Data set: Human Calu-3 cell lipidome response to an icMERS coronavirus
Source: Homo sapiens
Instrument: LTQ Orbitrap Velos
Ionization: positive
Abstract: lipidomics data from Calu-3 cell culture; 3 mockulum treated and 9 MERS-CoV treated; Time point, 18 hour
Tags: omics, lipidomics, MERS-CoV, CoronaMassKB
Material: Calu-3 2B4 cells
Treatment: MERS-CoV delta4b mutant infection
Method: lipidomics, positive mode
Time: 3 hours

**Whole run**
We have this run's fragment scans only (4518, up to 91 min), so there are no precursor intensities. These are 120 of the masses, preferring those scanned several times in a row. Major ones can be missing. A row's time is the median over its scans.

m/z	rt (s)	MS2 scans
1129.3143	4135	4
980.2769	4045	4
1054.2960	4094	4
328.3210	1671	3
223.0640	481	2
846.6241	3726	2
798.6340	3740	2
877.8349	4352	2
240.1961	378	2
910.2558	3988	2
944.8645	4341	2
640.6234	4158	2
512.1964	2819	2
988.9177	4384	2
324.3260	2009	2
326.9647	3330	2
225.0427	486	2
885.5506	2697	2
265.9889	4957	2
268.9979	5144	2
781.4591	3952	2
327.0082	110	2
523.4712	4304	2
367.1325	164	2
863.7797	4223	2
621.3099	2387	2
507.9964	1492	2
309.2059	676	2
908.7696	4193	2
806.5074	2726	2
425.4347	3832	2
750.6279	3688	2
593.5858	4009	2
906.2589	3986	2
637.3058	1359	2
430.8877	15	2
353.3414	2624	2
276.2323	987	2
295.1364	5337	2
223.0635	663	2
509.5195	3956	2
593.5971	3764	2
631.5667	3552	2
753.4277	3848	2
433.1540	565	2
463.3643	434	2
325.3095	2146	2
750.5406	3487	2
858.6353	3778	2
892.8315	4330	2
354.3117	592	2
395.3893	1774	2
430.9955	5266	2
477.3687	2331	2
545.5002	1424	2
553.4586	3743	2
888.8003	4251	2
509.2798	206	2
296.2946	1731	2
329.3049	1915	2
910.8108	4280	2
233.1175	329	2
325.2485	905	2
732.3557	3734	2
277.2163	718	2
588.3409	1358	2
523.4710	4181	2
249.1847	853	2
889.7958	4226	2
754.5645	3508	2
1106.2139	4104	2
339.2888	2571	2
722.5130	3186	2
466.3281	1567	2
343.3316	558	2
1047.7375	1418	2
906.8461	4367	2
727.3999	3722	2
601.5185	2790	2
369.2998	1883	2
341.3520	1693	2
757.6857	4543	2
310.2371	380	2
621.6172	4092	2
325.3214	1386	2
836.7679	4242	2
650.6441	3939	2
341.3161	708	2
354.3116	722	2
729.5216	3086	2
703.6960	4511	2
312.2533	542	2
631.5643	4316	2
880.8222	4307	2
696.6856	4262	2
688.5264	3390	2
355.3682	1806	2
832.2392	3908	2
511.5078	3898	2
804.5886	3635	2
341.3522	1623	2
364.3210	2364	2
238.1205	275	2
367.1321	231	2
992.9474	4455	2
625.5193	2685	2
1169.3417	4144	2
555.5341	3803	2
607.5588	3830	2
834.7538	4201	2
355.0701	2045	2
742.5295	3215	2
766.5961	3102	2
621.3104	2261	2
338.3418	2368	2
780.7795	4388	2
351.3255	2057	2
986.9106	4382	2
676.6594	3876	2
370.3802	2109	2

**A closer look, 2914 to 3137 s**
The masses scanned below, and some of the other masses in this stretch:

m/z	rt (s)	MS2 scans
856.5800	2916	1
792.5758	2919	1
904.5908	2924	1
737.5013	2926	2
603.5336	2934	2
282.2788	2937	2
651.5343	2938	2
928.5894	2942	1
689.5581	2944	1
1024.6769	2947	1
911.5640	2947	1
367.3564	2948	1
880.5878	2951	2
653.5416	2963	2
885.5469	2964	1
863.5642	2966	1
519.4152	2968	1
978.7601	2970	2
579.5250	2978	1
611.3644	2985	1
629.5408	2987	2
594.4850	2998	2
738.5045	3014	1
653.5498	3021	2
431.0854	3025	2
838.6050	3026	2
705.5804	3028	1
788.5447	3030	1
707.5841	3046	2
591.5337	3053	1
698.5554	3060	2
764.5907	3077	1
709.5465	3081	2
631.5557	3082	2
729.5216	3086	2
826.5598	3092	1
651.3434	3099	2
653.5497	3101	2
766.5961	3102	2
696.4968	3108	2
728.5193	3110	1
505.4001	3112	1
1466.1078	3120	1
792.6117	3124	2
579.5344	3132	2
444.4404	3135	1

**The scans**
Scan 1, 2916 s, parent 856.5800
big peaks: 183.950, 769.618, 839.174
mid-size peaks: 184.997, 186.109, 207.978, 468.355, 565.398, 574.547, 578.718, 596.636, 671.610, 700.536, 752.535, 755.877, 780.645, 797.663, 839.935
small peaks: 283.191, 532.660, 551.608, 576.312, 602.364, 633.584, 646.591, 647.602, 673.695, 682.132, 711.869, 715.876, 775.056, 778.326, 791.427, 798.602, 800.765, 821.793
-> Best ion formula, uncertain: C43H85NO13P+. The selected precursor is its M+2 isotope peak.

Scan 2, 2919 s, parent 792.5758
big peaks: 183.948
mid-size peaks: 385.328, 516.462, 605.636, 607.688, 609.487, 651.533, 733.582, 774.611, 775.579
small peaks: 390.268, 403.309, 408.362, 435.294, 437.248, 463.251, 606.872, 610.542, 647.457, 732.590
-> Best ion formula, uncertain: C42H83NO10P+. This scan alone may not settle the call.

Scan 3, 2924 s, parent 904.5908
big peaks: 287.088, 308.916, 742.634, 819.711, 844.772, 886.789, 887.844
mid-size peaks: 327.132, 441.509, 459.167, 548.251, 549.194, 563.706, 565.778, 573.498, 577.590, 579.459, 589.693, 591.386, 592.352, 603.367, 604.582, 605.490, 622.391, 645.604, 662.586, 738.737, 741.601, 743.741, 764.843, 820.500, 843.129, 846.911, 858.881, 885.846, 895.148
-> Best ion formula, uncertain: C47H87NO13P+.

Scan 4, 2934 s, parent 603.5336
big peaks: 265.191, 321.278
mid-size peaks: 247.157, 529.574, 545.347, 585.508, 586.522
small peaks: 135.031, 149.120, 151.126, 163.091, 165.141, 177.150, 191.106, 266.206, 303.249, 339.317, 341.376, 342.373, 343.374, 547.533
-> Ion formula C39H71O4+; adduct and structure open. This scan alone may not settle the call.

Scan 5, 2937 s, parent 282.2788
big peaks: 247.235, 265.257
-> Best ion formula, uncertain: C18H36NO+. Some main peaks are unassigned, so the spectrum may be mixed.

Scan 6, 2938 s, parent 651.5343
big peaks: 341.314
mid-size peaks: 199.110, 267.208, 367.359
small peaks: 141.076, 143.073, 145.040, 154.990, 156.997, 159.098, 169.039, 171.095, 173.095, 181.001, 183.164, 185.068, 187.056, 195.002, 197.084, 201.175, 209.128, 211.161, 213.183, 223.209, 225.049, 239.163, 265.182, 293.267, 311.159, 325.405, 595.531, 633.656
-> Ion formula C43H71O4+; adduct and structure open. This scan alone may not settle the call.

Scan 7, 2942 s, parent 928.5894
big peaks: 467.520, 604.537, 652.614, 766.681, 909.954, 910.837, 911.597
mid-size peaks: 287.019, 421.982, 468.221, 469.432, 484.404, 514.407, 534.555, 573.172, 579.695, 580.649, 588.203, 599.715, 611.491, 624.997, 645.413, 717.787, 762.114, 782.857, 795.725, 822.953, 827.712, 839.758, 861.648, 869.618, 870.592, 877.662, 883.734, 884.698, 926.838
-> Best ion formula, uncertain: C49H87NO13P+. This scan alone may not settle the call.

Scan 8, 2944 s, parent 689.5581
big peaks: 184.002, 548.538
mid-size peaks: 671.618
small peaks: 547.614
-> Ion formula C38H78N2O6P+; adduct and structure open.

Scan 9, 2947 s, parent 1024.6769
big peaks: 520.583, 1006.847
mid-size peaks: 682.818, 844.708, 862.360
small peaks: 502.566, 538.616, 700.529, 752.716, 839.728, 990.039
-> Best ion formula, uncertain: C52H98NO18+. This scan alone may not settle the call. Some main peaks are unassigned, so the spectrum may be mixed.

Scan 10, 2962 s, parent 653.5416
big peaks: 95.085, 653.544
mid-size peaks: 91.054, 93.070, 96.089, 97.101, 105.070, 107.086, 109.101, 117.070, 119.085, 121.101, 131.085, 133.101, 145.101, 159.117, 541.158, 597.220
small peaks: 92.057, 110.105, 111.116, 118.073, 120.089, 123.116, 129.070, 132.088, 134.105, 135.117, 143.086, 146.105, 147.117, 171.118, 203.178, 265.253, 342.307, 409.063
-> Fragments with one fitting formula: 171.118 C13H15+, 159.117 C12H15+, 147.117 C11H15+, 145.101 C11H13+, 143.086 C11H11+, 135.117 C10H15+, 133.101 C10H13+, 131.085 C10H11+, 129.070 C10H9+, 123.116 C9H15+, 121.101 C9H13+, 119.085 C9H11+, 117.070 C9H9+, 111.116 C8H15+, 109.101 C8H13+, 107.086 C8H11+, 105.070 C8H9+, 97.101 C7H13+, 95.085 C7H11+, 93.070 C7H9+, 91.054 C7H7+. Possible markers: 91.054 (benzyl or tropylium). Formula candidates: C43H74O2P+ 0.08.

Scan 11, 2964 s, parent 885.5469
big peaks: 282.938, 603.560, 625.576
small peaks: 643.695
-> Best ion formula, uncertain: C45H83NaO13P+. This scan alone may not settle the call.

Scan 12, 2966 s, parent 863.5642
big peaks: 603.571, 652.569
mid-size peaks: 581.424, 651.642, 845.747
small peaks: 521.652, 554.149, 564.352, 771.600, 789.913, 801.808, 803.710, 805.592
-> Best ion formula, uncertain: C45H84O13P+. This scan alone may not settle the call.
Fragment ions:
- 771.600 C44H83O10+ loss of CHO3P
- 603.571 C40H75O3+

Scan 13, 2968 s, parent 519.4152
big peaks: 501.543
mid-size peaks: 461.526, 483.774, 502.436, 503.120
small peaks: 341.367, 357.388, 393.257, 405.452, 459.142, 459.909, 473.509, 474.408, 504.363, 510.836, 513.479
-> Best ion formula, uncertain: C31H55N2O4+. This scan alone may not settle the call.

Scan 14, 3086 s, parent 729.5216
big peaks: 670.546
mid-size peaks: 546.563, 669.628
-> Best ion formula, uncertain: C38H76NNaO8P+. The selected precursor is its M+1 isotope peak.

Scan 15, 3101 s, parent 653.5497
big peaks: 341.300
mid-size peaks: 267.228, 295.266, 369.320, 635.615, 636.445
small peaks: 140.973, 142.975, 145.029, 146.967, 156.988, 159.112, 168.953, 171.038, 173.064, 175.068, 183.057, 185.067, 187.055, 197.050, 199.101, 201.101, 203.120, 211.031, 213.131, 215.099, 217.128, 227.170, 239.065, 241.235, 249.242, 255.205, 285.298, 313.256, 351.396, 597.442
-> Ion formula C43H73O4+; adduct and structure open. This scan alone may not settle the call. Some main peaks are unassigned, so the spectrum may be mixed.

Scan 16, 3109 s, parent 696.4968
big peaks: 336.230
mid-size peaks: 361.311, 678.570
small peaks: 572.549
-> Best ion formula, uncertain: C39H71NO7P+.
Fragment ions:
- 361.311 C24H41O2+
- 336.230 C16H35NO4P+

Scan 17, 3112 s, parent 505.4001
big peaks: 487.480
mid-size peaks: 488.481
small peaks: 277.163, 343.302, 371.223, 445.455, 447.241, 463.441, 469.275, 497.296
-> Likely siloxane background ion. This scan alone may not settle the call.

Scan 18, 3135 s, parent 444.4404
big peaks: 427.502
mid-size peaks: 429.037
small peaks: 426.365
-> Best ion formula, uncertain: C27H58NO3+. This scan alone may not settle the call. Some main peaks are unassigned, so the spectrum may be mixed.

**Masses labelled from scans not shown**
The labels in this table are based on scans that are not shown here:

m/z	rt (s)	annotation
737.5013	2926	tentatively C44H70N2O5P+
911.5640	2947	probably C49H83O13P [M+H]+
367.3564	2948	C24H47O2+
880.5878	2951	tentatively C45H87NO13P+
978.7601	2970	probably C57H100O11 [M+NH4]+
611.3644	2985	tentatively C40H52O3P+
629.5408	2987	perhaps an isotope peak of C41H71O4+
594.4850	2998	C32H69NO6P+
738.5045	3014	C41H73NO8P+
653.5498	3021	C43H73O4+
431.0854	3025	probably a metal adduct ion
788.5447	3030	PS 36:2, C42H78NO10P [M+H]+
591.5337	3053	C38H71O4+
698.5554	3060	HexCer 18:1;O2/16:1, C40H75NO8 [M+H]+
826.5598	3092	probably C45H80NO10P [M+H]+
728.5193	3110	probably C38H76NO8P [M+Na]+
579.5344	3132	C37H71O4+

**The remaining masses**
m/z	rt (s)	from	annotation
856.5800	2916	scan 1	perhaps an isotope peak of C43H85NO13P+
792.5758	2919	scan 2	tentatively C42H83NO10P+
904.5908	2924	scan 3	tentatively C47H87NO13P+
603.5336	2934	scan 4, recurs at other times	probably C39H71O4+ (perhaps background, or a peak's tail)
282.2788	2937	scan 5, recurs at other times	tentatively C18H36NO+ (the spectrum may be mixed) (perhaps background, or a peak's tail)
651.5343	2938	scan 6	probably C43H71O4+
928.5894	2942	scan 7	tentatively C49H87NO13P+
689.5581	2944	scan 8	probably C38H78N2O6P+
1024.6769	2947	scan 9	tentatively C52H98NO18+ (the spectrum may be mixed)
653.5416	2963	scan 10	no label
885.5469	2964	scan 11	tentatively C45H83NaO13P+
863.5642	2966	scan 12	tentatively C45H84O13P+
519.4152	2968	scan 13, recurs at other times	tentatively C31H55N2O4+ (perhaps background, or a peak's tail)
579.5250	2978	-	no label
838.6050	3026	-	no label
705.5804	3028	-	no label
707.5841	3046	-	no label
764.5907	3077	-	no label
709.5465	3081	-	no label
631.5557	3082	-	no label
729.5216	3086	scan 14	perhaps an isotope peak of C38H76NNaO8P+
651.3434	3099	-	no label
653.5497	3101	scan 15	probably C43H73O4+ (the spectrum may be mixed)
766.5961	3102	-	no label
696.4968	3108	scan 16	tentatively C39H71NO7P+
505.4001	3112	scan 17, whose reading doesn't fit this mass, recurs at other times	no label (perhaps background, or a peak's tail)
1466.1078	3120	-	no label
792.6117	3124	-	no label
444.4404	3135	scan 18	tentatively C27H58NO3+ (the spectrum may be mixed)